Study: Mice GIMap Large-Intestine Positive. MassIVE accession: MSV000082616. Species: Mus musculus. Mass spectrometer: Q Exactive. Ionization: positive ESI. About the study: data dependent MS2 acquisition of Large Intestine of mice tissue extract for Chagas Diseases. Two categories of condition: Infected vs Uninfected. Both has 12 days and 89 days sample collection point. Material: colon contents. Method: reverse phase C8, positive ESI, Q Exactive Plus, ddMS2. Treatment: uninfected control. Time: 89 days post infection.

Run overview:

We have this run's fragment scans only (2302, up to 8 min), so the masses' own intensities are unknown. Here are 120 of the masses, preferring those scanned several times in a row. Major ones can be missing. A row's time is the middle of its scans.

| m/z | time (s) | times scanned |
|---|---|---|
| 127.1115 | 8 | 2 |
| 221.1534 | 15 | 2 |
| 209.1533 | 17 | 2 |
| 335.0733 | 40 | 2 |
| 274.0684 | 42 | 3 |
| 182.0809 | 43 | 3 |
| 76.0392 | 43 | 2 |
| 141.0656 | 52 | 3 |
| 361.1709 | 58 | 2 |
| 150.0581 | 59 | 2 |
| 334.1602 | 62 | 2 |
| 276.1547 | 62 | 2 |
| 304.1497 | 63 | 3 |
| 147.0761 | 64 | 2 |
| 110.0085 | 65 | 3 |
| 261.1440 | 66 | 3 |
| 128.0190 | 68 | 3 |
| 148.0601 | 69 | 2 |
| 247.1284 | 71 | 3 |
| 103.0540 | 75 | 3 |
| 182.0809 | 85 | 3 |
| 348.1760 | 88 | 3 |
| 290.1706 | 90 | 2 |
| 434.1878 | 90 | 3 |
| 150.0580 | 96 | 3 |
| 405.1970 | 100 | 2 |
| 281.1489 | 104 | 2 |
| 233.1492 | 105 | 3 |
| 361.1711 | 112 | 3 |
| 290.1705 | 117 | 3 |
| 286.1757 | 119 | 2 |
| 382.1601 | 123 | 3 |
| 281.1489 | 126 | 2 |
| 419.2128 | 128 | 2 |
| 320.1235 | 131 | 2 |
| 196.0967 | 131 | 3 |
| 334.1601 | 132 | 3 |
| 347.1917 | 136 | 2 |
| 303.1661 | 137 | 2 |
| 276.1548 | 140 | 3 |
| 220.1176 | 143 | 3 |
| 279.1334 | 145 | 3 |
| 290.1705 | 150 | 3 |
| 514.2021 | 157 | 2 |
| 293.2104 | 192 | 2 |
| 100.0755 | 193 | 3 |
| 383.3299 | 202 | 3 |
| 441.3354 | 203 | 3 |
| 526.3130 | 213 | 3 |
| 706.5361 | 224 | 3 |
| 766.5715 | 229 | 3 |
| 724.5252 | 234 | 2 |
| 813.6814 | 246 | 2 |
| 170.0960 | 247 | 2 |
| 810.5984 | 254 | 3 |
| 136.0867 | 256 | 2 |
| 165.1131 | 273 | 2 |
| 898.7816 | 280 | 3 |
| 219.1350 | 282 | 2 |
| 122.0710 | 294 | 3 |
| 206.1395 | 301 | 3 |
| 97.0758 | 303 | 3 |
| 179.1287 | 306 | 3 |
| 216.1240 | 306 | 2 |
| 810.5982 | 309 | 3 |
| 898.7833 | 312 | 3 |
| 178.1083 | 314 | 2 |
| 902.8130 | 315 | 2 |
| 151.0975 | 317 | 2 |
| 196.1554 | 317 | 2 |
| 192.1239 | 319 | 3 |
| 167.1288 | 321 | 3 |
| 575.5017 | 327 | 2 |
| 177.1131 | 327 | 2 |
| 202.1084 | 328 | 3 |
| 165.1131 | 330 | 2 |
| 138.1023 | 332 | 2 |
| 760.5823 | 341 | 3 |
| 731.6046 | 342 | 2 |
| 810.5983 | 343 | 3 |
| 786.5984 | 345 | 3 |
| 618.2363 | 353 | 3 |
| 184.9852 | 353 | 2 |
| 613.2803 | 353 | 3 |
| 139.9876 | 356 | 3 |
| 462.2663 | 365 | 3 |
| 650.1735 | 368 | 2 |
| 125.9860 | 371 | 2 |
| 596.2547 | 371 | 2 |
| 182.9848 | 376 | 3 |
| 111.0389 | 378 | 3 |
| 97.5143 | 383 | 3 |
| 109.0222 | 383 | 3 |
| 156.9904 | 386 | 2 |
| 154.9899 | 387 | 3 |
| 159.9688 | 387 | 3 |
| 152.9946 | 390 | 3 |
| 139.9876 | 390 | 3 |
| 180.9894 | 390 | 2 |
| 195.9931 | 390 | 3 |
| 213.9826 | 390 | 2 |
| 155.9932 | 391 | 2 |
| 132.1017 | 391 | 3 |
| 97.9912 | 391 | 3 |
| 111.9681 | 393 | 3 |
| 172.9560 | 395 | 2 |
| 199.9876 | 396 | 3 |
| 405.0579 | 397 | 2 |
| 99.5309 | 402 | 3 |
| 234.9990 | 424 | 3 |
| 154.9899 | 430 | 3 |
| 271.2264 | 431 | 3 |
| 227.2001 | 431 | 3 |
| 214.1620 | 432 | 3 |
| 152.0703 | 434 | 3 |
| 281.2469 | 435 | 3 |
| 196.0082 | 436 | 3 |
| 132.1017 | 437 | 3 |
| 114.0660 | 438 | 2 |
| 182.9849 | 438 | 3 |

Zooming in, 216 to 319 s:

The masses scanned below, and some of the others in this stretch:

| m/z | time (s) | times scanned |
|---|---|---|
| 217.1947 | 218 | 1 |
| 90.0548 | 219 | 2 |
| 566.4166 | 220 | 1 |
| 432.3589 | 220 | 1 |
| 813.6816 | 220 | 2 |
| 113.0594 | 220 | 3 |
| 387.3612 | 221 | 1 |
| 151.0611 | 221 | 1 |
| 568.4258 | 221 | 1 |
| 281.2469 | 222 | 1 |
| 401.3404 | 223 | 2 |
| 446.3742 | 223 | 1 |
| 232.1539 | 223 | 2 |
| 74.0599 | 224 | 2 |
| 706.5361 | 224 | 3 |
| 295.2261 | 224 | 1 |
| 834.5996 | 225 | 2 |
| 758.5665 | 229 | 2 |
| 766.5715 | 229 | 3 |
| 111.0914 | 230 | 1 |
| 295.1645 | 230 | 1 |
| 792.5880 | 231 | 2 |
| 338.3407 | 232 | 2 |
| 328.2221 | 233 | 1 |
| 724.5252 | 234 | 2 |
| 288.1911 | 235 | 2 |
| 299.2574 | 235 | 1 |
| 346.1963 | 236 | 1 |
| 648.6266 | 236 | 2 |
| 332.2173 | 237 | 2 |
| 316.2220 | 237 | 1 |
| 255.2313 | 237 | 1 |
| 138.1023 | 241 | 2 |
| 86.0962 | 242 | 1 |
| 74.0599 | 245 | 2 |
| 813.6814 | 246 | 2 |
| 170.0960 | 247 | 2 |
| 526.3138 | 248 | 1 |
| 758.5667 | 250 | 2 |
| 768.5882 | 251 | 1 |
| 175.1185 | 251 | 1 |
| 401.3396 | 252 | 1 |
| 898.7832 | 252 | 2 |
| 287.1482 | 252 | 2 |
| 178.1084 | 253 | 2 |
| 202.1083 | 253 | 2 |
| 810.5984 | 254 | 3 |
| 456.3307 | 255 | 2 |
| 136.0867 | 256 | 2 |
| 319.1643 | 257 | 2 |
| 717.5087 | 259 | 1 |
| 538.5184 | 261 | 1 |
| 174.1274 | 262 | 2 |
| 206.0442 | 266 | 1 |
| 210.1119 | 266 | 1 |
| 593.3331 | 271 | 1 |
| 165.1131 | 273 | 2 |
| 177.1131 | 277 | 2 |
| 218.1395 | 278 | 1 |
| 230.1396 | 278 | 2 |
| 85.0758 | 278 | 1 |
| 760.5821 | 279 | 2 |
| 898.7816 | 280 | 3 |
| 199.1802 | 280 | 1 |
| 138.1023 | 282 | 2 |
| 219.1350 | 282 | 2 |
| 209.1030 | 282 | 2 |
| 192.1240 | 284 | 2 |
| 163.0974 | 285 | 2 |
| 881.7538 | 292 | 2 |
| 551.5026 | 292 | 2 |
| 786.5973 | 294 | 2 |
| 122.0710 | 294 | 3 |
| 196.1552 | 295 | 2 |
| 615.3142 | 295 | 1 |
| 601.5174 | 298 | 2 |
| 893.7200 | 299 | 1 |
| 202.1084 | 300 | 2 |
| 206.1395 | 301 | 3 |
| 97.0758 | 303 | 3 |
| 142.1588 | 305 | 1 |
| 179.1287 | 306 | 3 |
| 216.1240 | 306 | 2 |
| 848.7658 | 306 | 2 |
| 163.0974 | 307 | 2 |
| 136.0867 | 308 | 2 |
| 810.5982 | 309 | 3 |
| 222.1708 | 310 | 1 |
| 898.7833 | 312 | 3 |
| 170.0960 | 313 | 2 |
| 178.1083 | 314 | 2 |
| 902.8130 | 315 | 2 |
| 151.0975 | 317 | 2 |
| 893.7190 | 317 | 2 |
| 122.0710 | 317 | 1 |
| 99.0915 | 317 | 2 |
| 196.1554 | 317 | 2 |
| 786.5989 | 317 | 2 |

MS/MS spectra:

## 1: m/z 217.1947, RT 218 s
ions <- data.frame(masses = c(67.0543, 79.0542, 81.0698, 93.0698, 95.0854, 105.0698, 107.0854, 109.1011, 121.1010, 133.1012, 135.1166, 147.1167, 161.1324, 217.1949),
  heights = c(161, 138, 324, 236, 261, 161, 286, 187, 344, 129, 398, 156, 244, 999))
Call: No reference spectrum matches. No formula scored well. Precursor loses C4H8 to 161.1324. Fragments with one fitting formula: 161.1324 C12H17+, 147.1167 C11H15+, 135.1166 C10H15+, 133.1012 C10H13+, 121.1010 C9H13+, 109.1011 C8H13+, 107.0854 C8H11+, 105.0698 C8H9+, 95.0854 C7H11+, 93.0698 C7H9+, 81.0698 C6H9+, 79.0542 C6H7+, 67.0543 C5H7+.

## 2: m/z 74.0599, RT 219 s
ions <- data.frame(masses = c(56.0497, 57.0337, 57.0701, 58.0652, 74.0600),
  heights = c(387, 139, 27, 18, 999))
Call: [M+H]+ of C3H7NO; best candidate, uncertain: Aminoacetone, CC(=O)CN.
Possible structures for C3H7NO [M+H]+ (probability):
- Aminoacetone, CC(=O)CN: 0.52
- not listed: 0.48
Peak formulas, by exact mass:
- 56.0497 C3H6N+ (H2O lost)
- 57.0337 C3H5O+ (NH3 lost)
- 74.0600 precursor

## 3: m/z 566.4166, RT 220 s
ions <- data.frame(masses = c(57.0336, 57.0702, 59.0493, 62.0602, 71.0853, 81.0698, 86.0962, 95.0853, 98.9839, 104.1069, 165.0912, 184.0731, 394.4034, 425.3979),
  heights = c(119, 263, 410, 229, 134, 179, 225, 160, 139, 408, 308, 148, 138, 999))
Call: Tentative composition C29H61NO7P+. Class: Glycerophospholipids.
Peak formulas, by exact mass:
- 57.0336 C3H5O+
- 57.0702 C4H9+
- 59.0493 C3H7O+
- 62.0602 C2H8NO+
- 71.0853 C5H11+
- 81.0698 C6H9+
- 86.0962 C5H12N+
- 95.0853 C7H11+
- 98.9839 H4O4P+
- 104.1069 C5H14NO+
- 165.0912 C10H13O2+
- 184.0731 C5H15NO4P+
- 394.4034 C26H52NO+
- 425.3979 C27H53O3+

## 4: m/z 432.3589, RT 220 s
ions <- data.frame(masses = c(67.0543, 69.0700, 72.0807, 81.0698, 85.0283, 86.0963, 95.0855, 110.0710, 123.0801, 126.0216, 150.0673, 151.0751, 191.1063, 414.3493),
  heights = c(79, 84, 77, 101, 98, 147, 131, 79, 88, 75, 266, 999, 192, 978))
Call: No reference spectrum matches. Ranked ion formulas (unconfirmed): C24H51NO3P+, score 0.18. Precursor loses H2O to 414.3493. Fragments with one fitting formula: 151.0751 C9H11O2+, 123.0801 C8H11O+, 110.0710 C5H8N3+, 95.0855 C7H11+, 86.0963 C5H12N+, 85.0283 C4H5O2+, 81.0698 C6H9+, 72.0807 C4H10N+, 69.0700 C5H9+, 67.0543 C5H7+.

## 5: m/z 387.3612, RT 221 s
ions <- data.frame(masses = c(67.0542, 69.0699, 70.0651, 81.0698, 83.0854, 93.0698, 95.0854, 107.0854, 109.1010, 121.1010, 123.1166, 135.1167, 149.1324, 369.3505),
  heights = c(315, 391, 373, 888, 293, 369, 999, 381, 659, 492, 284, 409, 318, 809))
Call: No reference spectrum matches. No formula scored well. Precursor loses H2O to 369.3505. Fragments with one fitting formula: 149.1324 C11H17+, 135.1167 C10H15+, 123.1166 C9H15+, 121.1010 C9H13+, 109.1010 C8H13+, 107.0854 C8H11+, 95.0854 C7H11+, 93.0698 C7H9+, 83.0854 C6H11+, 81.0698 C6H9+, 70.0651 C4H8N+, 69.0699 C5H9+, 67.0542 C5H7+.

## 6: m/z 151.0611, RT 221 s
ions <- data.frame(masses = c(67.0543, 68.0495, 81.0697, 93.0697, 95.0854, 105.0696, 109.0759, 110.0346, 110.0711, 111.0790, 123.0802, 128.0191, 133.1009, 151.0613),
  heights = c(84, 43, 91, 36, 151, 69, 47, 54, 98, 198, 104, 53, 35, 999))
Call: C6H7N4O+; most likely C6H6N4O as [M+H]+. No structure assigned.

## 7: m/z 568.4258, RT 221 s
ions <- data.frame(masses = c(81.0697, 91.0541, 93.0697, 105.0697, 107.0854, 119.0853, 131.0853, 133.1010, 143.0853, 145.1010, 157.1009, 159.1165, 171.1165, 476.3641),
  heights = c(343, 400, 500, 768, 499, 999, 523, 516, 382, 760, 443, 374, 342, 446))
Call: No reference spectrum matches. No formula scored well. Fragments with one fitting formula: 171.1165 C13H15+, 159.1165 C12H15+, 157.1009 C12H13+, 145.1010 C11H13+, 143.0853 C11H11+, 133.1010 C10H13+, 131.0853 C10H11+, 119.0853 C9H11+, 107.0854 C8H11+, 105.0697 C8H9+, 93.0697 C7H9+, 91.0541 C7H7+, 81.0697 C6H9+.

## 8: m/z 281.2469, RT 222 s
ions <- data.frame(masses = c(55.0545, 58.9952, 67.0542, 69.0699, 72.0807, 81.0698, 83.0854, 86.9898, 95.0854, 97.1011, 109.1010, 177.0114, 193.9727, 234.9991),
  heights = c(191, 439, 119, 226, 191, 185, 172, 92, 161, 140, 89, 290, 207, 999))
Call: Ion formula C18H33O2+; adduct and structure open. Some main peaks are unassigned, so the spectrum may be mixed.

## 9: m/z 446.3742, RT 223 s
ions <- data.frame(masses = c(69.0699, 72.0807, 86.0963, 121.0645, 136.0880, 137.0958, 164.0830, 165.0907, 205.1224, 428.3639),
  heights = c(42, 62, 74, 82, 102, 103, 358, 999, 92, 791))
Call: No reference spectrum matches. Ranked ion formulas (unconfirmed): C27H48N3O2+, score 0.65. If right, neutral C27H47N3O2, [M+H]+. Under C27H48N3O2+: peaks explained: 428.3639 C27H46N3O+, 205.1224 C13H17O2+, 165.0907 C10H13O2+, 137.0958 C9H13O+, 121.0645 C8H9O+, 86.0963 C5H12N+, 72.0807 C4H10N+, 69.0699 C5H9+. Precursor loses H2O to 428.3639.

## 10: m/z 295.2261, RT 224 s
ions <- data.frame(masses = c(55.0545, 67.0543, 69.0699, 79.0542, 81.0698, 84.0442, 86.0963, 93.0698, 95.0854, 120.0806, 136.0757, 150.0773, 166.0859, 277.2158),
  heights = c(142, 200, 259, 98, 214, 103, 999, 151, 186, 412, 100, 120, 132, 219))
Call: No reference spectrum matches. No formula scored well. Precursor loses H2O to 277.2158. Fragments with one fitting formula: 95.0854 C7H11+, 93.0698 C7H9+, 86.0963 C5H12N+, 84.0442 C4H6NO+, 81.0698 C6H9+, 79.0542 C6H7+, 69.0699 C5H9+, 67.0543 C5H7+, 55.0545 C4H7+.

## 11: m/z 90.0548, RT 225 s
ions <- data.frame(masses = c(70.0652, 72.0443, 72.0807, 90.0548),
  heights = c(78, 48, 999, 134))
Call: Ion formula C3H8NO2+; adduct and structure open. Some main peaks are unassigned, so the spectrum may be mixed.

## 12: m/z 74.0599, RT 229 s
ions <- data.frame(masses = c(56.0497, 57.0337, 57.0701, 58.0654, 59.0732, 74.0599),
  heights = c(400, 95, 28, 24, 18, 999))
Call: [M+H]+ of C3H7NO; best candidate, uncertain: Aminoacetone, CC(=O)CN.
Possible structures for C3H7NO [M+H]+ (probability):
- Aminoacetone, CC(=O)CN: 0.52
- not listed: 0.48
Peak formulas, by exact mass:
- 56.0497 C3H6N+ (H2O lost)
- 57.0337 C3H5O+ (NH3 lost)
- 74.0599 precursor

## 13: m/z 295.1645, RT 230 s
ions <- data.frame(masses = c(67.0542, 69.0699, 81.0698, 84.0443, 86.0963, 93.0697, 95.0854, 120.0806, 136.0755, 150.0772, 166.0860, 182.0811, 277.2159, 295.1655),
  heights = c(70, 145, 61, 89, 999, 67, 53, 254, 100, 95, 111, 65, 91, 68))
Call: Likely H-Leu-Tyr-OH, CC(C)CC(N)C(=O)NC(Cc1ccc(O)cc1)C(=O)O or a close isomer (C15H22N2O4, [M+H]+). Class: Carboxylic acids and derivatives.
Possible structures for C15H22N2O4 [M+H]+ (probability):
- H-Leu-Tyr-OH, CC(C)CC(N)C(=O)NC(Cc1ccc(O)cc1)C(=O)O: 0.31
- Ile-Tyr, CCC(C)C(N)C(=O)NC(Cc1ccc(O)cc1)C(=O)O: 0.24
- 2-(6-aminohexanoylamino)-3-(4-hydroxyphenyl)propanoic acid, NCCCCCC(=O)NC(Cc1ccc(O)cc1)C(=O)O: 0.05
- not listed: 0.40
Peak formulas, by exact mass:
- 67.0542 C5H7+
- 69.0699 C5H9+
- 81.0698 C6H9+
- 84.0443 C4H6NO+
- 86.0963 C5H12N+
- 93.0697 C7H9+
- 95.0854 C7H11+
- 120.0806 C8H10N+
- 136.0755 C8H10NO+
- 166.0860 C9H12NO2+
- 182.0811 C9H12NO3+
- 295.1655 precursor

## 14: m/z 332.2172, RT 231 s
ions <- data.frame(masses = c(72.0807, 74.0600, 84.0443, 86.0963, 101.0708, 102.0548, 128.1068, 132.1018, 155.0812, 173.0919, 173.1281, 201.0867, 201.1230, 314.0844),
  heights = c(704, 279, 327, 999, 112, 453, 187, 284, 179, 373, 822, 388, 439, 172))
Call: [M+H]+ of C15H29N3O5; a weak lead is Thr-Val-Ile, CCC(C)C(NC(=O)C(NC(=O)C(N)C(C)O)C(C)C)C(=O)O or something close to it.
Peak formulas, by exact mass:
- 72.0807 C4H10N+
- 74.0600 C3H8NO+
- 84.0443 C4H6NO+
- 86.0963 C5H12N+
- 101.0708 C4H9N2O+
- 102.0548 C4H8NO2+
- 128.1068 C7H14NO+
- 132.1018 C6H14NO2+
- 155.0812 C7H11N2O2+
- 173.0919 C7H13N2O3+
- 173.1281 C8H17N2O2+
- 201.0867 C8H13N2O4+
- 201.1230 C9H17N2O3+

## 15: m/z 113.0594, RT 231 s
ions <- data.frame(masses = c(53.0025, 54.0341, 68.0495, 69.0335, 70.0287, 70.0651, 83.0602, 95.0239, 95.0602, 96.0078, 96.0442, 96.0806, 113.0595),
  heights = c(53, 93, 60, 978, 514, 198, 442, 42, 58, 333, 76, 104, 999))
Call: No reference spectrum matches. No formula scored well. Fragments with one fitting formula: 83.0602 C4H7N2+, 70.0287 C3H4NO+, 69.0335 C4H5O+, 68.0495 C4H6N+, 54.0341 C3H4N+.

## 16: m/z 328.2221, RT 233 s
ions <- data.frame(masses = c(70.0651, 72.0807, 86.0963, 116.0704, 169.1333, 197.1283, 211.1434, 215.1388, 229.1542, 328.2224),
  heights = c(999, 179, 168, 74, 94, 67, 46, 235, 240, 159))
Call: C16H30N3O4+; most likely C16H29N3O4 as [M+H]+. No structure assigned.
Possible structures for C16H29N3O4 [M+H]+ (probability):
- Ile-Pro-Val, CCC(C)C(N)C(=O)N1CCCC1C(=O)NC(C(=O)O)C(C)C: 0.28
- Leu-Pro-Val, CC(C)CC(N)C(=O)N1CCCC1C(=O)NC(C(=O)O)C(C)C: 0.10
- CCC(C)C(NC(=O)C1CCCN1C(=O)C(N)C(C)C)C(=O)O: 0.03
- not listed: 0.59
Peak formulas, by exact mass:
- 70.0651 C4H8N+
- 72.0807 C4H10N+
- 86.0963 C5H12N+
- 116.0704 C5H10NO2+
- 169.1333 C9H17N2O+
- 197.1283 C10H17N2O2+
- 211.1434 C11H19N2O2+
- 215.1388 C10H19N2O3+
- 229.1542 C11H21N2O3+ (C5H9NO lost)
- 328.2224 precursor

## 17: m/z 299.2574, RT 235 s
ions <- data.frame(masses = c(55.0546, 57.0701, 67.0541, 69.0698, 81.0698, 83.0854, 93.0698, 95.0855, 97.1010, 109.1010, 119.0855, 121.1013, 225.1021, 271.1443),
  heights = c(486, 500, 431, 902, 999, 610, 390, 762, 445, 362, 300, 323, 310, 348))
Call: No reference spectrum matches. No formula scored well. Fragments with one fitting formula: 109.1010 C8H13+, 97.1010 C7H13+, 95.0855 C7H11+, 93.0698 C7H9+, 83.0854 C6H11+, 81.0698 C6H9+, 69.0698 C5H9+, 67.0541 C5H7+, 57.0701 C4H9+, 55.0546 C4H7+.

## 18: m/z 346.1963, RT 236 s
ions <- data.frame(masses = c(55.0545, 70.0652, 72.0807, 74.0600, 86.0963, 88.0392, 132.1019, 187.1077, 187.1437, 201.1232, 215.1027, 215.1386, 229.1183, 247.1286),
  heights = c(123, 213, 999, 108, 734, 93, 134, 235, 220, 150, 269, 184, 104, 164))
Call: C15H28N3O6+; most likely C15H27N3O6 as [M+H]+. No structure assigned. Class: Polypeptides.
Possible structures for C15H27N3O6 [M+H]+ (probability):
- Val-Asp-Ile, CCC(C)C(NC(=O)C(CC(=O)O)NC(=O)C(N)C(C)C)C(=O)O: 0.09
- Val-Asp-Leu, CC(C)CC(NC(=O)C(CC(=O)O)NC(=O)C(N)C(C)C)C(=O)O: 0.07
- not listed: 0.84
Peak formulas, by exact mass:
- 55.0545 C4H7+
- 70.0652 C4H8N+
- 72.0807 C4H10N+
- 74.0600 C3H8NO+
- 86.0963 C5H12N+
- 88.0392 C3H6NO2+
- 132.1019 C6H14NO2+
- 187.1077 C8H15N2O3+
- 187.1437 C9H19N2O2+
- 201.1232 C9H17N2O3+
- 215.1027 C9H15N2O4+
- 215.1386 C10H19N2O3+
- 229.1183 C10H17N2O4+
- 247.1286 C10H19N2O5+ (C5H9NO lost)

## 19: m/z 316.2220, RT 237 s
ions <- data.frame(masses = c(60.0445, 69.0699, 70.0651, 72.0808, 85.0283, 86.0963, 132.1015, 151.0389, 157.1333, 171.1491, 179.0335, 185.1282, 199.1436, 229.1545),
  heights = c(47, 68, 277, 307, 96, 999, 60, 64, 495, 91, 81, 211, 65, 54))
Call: [M+H]+ of C15H29N3O4; a weak lead is Ala-Leu-Ile, CCC(C)C(NC(=O)C(CC(C)C)NC(=O)C(C)N)C(=O)O or something close to it.
Peak formulas, by exact mass:
- 60.0445 C2H6NO+
- 69.0699 C5H9+
- 70.0651 C4H8N+
- 72.0808 C4H10N+
- 85.0283 C4H5O2+
- 86.0963 C5H12N+
- 132.1015 C6H14NO2+
- 151.0389 C8H7O3+
- 157.1333 C8H17N2O+
- 171.1491 C9H19N2O+
- 185.1282 C9H17N2O2+
- 199.1436 C10H19N2O2+
- 229.1545 C11H21N2O3+ (C4H9NO lost)

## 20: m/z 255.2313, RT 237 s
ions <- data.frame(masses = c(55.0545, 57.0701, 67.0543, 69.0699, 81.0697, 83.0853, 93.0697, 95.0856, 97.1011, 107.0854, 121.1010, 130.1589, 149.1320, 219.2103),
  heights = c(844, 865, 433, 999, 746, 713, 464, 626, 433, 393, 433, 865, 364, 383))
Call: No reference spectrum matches. No formula scored well. Precursor loses 2 H2O to 219.2103. Fragments with one fitting formula: 97.1011 C7H13+, 95.0856 C7H11+, 83.0853 C6H11+, 81.0697 C6H9+, 69.0699 C5H9+, 67.0543 C5H7+, 57.0701 C4H9+, 55.0545 C4H7+.

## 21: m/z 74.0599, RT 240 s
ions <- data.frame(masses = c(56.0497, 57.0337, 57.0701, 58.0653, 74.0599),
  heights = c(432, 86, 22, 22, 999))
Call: [M+H]+ of C3H7NO; best candidate, uncertain: Aminoacetone, CC(=O)CN.
Possible structures for C3H7NO [M+H]+ (probability):
- Aminoacetone, CC(=O)CN: 0.52
- not listed: 0.48
Peak formulas, by exact mass:
- 56.0497 C3H6N+ (H2O lost)
- 57.0337 C3H5O+ (NH3 lost)
- 74.0599 precursor

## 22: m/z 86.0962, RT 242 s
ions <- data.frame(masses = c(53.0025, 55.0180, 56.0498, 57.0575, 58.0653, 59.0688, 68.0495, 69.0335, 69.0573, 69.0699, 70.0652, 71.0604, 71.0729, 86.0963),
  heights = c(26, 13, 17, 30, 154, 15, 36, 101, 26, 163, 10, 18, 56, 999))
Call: C5H12N+; most likely C5H11N as [M+H]+. No structure assigned. Class: Organonitrogen compounds.
Peak formulas, by exact mass:
- 56.0498 C3H6N+ (C2H6 lost)
- 58.0653 C3H8N+ (C2H4 lost)
- 69.0699 C5H9+ (NH3 lost)
- 70.0652 C4H8N+ (CH4 lost)
- 86.0963 precursor

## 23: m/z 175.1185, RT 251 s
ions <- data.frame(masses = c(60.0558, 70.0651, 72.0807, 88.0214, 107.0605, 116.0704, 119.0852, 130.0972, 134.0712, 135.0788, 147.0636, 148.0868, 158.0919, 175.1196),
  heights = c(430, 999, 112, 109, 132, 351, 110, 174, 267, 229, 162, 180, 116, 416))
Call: [M+H]+ of C6H14N4O2; best candidate, uncertain: Arginine, NC(N)=NCCCC(N)C(=O)O. Class: Carboxylic acids and derivatives.
Possible structures for C6H14N4O2 [M+H]+ (probability):
- Arginine, NC(N)=NCCCC(N)C(=O)O: 0.62
- not listed: 0.38
Peak formulas, by exact mass:
- 70.0651 C4H8N+
- 72.0807 C4H10N+
- 116.0704 C5H10NO2+ (CH5N3 lost)
- 130.0972 C5H12N3O+ (CH3NO lost)
- 158.0919 C6H12N3O2+ (NH3 lost)
- 175.1196 precursor

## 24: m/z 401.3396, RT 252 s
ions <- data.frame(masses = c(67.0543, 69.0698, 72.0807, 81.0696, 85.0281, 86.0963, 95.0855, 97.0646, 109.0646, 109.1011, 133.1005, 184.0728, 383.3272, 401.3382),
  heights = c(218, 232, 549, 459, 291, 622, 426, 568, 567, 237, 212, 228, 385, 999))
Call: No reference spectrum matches. No formula scored well. Fragments with one fitting formula: 133.1005 C10H13+, 109.1011 C8H13+, 109.0646 C7H9O+, 97.0646 C6H9O+, 95.0855 C7H11+, 86.0963 C5H12N+, 85.0281 C4H5O2+, 81.0696 C6H9+, 72.0807 C4H10N+, 69.0698 C5H9+, 67.0543 C5H7+.

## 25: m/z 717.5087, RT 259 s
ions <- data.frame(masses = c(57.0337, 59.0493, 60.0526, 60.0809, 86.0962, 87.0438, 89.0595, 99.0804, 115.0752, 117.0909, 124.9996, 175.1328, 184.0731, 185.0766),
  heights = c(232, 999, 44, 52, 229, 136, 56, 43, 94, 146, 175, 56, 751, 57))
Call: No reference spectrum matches. Ranked ion formulas (unconfirmed): C38H75N2O6P2+, score 0.08. Fragments with one fitting formula: 117.0909 C6H13O2+, 115.0752 C6H11O2+, 89.0595 C4H9O2+, 87.0438 C4H7O2+, 86.0962 C5H12N+, 60.0809 C3H10N+, 59.0493 C3H7O+, 57.0337 C3H5O+.

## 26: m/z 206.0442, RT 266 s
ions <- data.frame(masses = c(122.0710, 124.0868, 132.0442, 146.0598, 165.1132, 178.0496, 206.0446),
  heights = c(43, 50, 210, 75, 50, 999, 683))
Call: Tentative composition C10H8NO4+. This spectrum alone may not be enough to confirm it.
Possible structures for C10H7NO4 [M+H]+ (probability):
- xanthurenic acid, O=C(O)c1cc(O)c2cccc(O)c2n1: 0.37
- 5-hydroxy-1-oxo-2H-isoquinoline-3-carboxylic acid, O=C(O)c1cc2c(O)cccc2c(=O)[nH]1: 0.05
- (8-hydroxy-4-oxo-1H-quinolin-2-yl) formate, O=COc1cc(=O)c2cccc(O)c2[nH]1: 0.04
- 6-hydroxykynurenic acid, O=C(O)c1cc(=O)c2cc(O)ccc2[nH]1: 0.03
- not listed: 0.51
Peak formulas, by exact mass:
- 132.0442 C8H6NO+ (C2H2O3 lost)
- 178.0496 C9H8NO3+ (CO lost)
- 206.0446 precursor

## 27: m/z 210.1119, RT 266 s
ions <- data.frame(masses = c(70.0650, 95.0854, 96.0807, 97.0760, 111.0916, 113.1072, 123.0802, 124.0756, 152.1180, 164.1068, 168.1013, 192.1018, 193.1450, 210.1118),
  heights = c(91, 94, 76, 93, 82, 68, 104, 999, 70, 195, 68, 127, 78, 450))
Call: C11H16NO3+; most likely C11H15NO3 as [M+H]+. No structure assigned.
Peak formulas, by exact mass:
- 70.0650 C4H8N+
- 95.0854 C7H11+
- 96.0807 C6H10N+
- 123.0802 C8H11O+ (C3H5NO2 lost)
- 124.0756 C7H10NO+ (C4H6O2 lost)
- 164.1068 C10H14NO+ (CH2O2 lost)
- 168.1013 C9H14NO2+ (C2H2O lost)
- 192.1018 C11H14NO2+ (H2O lost)
- 210.1118 precursor

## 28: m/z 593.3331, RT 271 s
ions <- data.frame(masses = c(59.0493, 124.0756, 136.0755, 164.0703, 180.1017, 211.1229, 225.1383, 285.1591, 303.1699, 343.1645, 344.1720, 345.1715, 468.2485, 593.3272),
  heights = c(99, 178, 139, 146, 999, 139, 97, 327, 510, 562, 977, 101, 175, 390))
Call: [M+H]+ of C33H44N4O6; best candidate, uncertain: Urobilinogen, CCC1=C(C)C(Cc2[nH]c(Cc3[nH]c(CC4NC(=O)C(C)=C4CC)c(C)c3CCC(=O)O)c(CCC(=O)O)c2C)NC1=O. Class: Tetrapyrroles and derivatives.
Possible structures for C33H44N4O6 [M+H]+ (probability):
- Urobilinogen, CCC1=C(C)C(Cc2[nH]c(Cc3[nH]c(CC4NC(=O)C(C)=C4CC)c(C)c3CCC(=O)O)c(CCC(=O)O)c2C)NC1=O: 0.68
- CCC1=C(C)C(Cc2[nH]c(Cc3[nH]c(CC4NC(=O)C(CC)=C4C)c(C)c3CCC(=O)O)c(CCC(=O)O)c2C)NC1=O: 0.06
- not listed: 0.26
Peak formulas, by exact mass:
- 59.0493 C3H7O+
- 124.0756 C7H10NO+
- 136.0755 C8H10NO+
- 164.0703 C9H10NO2+
- 180.1017 C10H14NO2+
- 211.1229 C14H15N2+
- 225.1383 C15H17N2+
- 285.1591 C17H21N2O2+
- 303.1699 C17H23N2O3+
- 343.1645 C19H23N2O4+
- 344.1720 C19H24N2O4+•
- 468.2485 C26H34N3O5+
- 593.3272 precursor

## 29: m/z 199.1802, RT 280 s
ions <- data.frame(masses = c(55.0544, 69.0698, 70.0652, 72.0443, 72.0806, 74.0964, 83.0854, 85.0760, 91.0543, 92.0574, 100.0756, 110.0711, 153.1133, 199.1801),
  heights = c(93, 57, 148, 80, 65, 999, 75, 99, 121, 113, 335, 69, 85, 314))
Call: C11H23N2O+; most likely C11H22N2O as [M+H]+. No structure assigned. Class: Organic carbonic acids and derivatives.
Possible structures for C11H22N2O [M+H]+ (probability):
- 3-cyclohexyl-1,1-diethylurea, CCN(CC)C(=O)NC1CCCCC1: 0.39
- 3-(cyclopentylmethyl)-1,1-diethylurea, CCN(CC)C(=O)NCC1CCCC1: 0.03
- not listed: 0.58
Peak formulas, by exact mass:
- 55.0544 C4H7+
- 69.0698 C5H9+
- 70.0652 C4H8N+
- 72.0443 C3H6NO+
- 72.0806 C4H10N+
- 74.0964 C4H12N+
- 83.0854 C6H11+
- 85.0760 C4H9N2+
- 91.0543 C7H7+
- 100.0756 C5H10NO+ (C6H13N lost)
- 199.1801 precursor

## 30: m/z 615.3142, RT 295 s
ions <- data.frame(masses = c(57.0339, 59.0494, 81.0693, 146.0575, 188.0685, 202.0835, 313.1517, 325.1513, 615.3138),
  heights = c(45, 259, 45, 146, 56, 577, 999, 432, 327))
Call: [M+Na]+ of C33H44N4O6, probably Urobilinogen, CCC1=C(C)C(Cc2[nH]c(Cc3[nH]c(CC4NC(=O)C(C)=C4CC)c(C)c3CCC(=O)O)c(CCC(=O)O)c2C)NC1=O. Class: Tetrapyrroles and derivatives.
Possible structures for C33H44N4O6 [M+Na]+ (probability):
- Urobilinogen, CCC1=C(C)C(Cc2[nH]c(Cc3[nH]c(CC4NC(=O)C(C)=C4CC)c(C)c3CCC(=O)O)c(CCC(=O)O)c2C)NC1=O: 0.72
- CCC1=C(C)C(Cc2[nH]c(Cc3[nH]c(CC4NC(=O)C(CC)=C4C)c(C)c3CCC(=O)O)c(CCC(=O)O)c2C)NC1=O: 0.08
- not listed: 0.20
Peak formulas, by exact mass:
- 57.0339 C3H5O+
- 59.0494 C3H7O+
- 81.0693 C6H9+
- 146.0575 C7H9NNaO+
- 188.0685 C9H11NNaO2+
- 202.0835 C10H13NNaO2+
- 313.1517 C16H22N2NaO3+
- 325.1513 C17H22N2NaO3+
- 615.3138 precursor

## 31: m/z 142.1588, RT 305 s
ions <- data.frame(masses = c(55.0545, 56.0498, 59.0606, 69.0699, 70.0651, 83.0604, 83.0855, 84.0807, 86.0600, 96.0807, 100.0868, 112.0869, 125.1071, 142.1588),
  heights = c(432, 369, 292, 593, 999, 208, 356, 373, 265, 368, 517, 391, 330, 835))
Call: Ion formula C9H20N+; adduct and structure open.

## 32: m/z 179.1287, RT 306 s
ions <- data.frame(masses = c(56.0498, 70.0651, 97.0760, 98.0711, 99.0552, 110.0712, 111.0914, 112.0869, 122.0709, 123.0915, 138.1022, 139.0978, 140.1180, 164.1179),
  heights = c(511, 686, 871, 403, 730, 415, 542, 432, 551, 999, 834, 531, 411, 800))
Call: Ion formula C9H15N4+; adduct and structure open. A better scan would help confirm this.
Peak formulas, by exact mass:
- 56.0498 C3H6N+
- 70.0651 C4H8N+
- 97.0760 C5H9N2+ (C4H6N2 lost)
- 98.0711 C4H8N3+ (C5H7N lost)
- 110.0712 C5H8N3+ (C4H7N lost)
- 111.0914 C6H11N2+ (C3H4N2 lost)
- 112.0869 C5H10N3+ (C4H5N lost)
- 122.0709 C6H8N3+ (C3H7N lost)
- 123.0915 C7H11N2+ (C2H4N2 lost)
- 138.1022 C7H12N3+ (C2H3N lost)
- 139.0978 C6H11N4+ (C3H4 lost)
- 140.1180 C7H14N3+ (C2HN lost)

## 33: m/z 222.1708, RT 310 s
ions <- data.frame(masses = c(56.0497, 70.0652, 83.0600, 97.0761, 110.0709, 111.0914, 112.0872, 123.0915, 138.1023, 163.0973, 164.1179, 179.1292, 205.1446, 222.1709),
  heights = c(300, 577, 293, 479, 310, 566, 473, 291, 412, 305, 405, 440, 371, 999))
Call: C11H20N5+; most likely C11H19N5 as [M+H]+. No structure assigned.
Peak formulas, by exact mass:
- 56.0497 C3H6N+
- 70.0652 C4H8N+
- 83.0600 C4H7N2+
- 97.0761 C5H9N2+
- 110.0709 C5H8N3+
- 111.0914 C6H11N2+
- 112.0872 C5H10N3+
- 123.0915 C7H11N2+ (C4H9N3 lost)
- 138.1023 C7H12N3+ (C4H8N2 lost)
- 163.0973 C8H11N4+ (C3H9N lost)
- 164.1179 C9H14N3+ (C2H6N2 lost)
- 179.1292 C9H15N4+ (C2H5N lost)
- 205.1446 C11H17N4+ (NH3 lost)
- 222.1709 precursor

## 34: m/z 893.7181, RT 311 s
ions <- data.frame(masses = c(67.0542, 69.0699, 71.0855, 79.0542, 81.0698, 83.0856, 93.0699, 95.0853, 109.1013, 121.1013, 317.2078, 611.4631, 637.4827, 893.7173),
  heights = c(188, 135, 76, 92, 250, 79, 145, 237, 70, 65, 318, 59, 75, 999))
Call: Tentative composition C55H98NaO7+.
Peak formulas, by exact mass:
- 67.0542 C5H7+
- 69.0699 C5H9+
- 71.0855 C5H11+
- 79.0542 C6H7+
- 81.0698 C6H9+
- 83.0856 C6H11+
- 93.0699 C7H9+
- 95.0853 C7H11+
- 109.1013 C8H13+
- 121.1013 C9H13+
- 317.2078 C18H30NaO3+
- 611.4631 C37H64NaO5+
- 893.7173 precursor

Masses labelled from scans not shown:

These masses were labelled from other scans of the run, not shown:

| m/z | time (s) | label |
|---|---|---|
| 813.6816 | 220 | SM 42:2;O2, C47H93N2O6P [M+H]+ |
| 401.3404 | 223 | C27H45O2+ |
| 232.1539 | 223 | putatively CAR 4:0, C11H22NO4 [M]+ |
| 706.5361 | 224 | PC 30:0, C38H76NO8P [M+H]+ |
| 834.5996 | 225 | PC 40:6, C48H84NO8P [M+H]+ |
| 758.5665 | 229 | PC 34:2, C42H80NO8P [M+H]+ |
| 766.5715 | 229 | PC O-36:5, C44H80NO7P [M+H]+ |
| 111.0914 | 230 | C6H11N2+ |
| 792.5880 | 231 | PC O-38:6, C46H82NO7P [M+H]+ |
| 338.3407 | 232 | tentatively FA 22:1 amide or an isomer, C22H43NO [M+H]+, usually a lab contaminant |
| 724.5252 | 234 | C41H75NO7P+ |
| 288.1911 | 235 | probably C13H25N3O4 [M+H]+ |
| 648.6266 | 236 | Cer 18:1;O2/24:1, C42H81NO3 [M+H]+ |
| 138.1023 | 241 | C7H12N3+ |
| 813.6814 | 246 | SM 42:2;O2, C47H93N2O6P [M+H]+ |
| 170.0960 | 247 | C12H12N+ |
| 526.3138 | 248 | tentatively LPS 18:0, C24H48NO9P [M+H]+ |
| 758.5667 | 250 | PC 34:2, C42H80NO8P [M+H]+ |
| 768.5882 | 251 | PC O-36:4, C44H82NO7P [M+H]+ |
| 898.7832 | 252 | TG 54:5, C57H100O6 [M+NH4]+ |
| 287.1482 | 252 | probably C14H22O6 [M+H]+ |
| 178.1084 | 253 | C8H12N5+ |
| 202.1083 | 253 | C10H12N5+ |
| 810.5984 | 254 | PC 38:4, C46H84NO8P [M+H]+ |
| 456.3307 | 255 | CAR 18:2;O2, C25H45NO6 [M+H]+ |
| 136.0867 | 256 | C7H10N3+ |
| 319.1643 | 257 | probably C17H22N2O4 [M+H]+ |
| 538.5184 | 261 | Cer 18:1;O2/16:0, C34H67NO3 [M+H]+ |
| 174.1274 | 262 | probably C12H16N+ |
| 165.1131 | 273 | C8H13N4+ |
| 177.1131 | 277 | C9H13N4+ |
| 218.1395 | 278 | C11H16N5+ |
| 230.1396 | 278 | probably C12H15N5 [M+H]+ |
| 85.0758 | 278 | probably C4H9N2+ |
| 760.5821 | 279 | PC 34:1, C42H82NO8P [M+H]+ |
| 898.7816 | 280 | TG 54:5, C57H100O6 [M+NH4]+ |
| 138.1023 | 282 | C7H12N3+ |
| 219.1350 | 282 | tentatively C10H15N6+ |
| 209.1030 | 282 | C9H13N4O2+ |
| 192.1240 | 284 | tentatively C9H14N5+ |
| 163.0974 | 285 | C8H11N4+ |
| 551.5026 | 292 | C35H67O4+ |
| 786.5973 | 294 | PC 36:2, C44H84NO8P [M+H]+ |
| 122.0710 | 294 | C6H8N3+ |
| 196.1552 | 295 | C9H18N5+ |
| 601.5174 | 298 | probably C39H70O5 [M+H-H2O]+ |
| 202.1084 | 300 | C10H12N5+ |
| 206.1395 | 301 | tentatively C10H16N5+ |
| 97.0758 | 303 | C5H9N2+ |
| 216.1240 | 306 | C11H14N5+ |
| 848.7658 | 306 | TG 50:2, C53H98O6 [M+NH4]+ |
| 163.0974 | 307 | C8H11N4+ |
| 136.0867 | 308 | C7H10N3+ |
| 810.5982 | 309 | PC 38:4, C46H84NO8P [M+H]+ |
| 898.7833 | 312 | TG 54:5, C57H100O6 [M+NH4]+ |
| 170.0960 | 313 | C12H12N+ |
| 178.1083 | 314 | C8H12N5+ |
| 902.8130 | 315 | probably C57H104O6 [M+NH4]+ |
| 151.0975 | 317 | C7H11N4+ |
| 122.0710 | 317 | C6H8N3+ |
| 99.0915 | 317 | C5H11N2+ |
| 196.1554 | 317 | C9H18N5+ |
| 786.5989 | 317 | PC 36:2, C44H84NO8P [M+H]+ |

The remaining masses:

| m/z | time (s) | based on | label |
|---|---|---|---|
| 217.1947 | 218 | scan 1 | unassigned |
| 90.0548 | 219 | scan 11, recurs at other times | probably C3H8NO2+ (the spectrum may be mixed) (perhaps background, or a peak's tail) |
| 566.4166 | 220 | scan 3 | tentatively C29H61NO7P+ |
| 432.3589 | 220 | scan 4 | unassigned |
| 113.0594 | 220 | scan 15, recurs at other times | unassigned (perhaps background, or a peak's tail) |
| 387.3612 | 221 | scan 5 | unassigned |
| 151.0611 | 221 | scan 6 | probably C6H6N4O [M+H]+ |
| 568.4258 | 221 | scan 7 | unassigned |
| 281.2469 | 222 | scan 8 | probably C18H33O2+ (the spectrum may be mixed) |
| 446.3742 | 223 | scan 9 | unassigned |
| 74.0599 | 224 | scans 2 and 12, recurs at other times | tentatively Aminoacetone, C3H7NO [M+H]+ (perhaps background, or a peak's tail) |
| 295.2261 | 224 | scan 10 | unassigned |
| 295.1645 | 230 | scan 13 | likely H-Leu-Tyr-OH or an isomer, C15H22N2O4 [M+H]+ |
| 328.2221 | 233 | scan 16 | probably C16H29N3O4 [M+H]+ |
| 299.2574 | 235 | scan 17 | unassigned |
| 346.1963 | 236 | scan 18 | probably C15H27N3O6 [M+H]+ |
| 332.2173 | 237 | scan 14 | tentatively Thr-Val-Ile or an isomer, C15H29N3O5 [M+H]+ |
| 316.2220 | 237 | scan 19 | tentatively Ala-Leu-Ile or an isomer, C15H29N3O4 [M+H]+ |
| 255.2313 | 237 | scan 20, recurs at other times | unassigned (perhaps background, or a peak's tail) |
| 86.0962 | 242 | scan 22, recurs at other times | probably C5H11N [M+H]+ (perhaps background, or a peak's tail) |
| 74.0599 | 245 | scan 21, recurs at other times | tentatively Aminoacetone, C3H7NO [M+H]+ (perhaps background, or a peak's tail) |
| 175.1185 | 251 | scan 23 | tentatively Arginine, C6H14N4O2 [M+H]+ |
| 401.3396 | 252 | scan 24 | unassigned |
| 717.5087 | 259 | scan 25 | unassigned |
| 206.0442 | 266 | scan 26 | tentatively C10H8NO4+ |
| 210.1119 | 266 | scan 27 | probably C11H15NO3 [M+H]+ |
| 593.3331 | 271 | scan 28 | tentatively Urobilinogen, C33H44N4O6 [M+H]+ |
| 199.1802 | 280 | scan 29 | probably C11H22N2O [M+H]+ |
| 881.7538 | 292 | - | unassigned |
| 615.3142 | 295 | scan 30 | likely Urobilinogen, C33H44N4O6 [M+Na]+ |
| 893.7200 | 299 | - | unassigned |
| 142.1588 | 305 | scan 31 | probably C9H20N+ |
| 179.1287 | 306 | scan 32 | probably C9H15N4+ |
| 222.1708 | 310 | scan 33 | probably C11H19N5 [M+H]+ |
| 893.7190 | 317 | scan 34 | tentatively C55H98NaO7+ |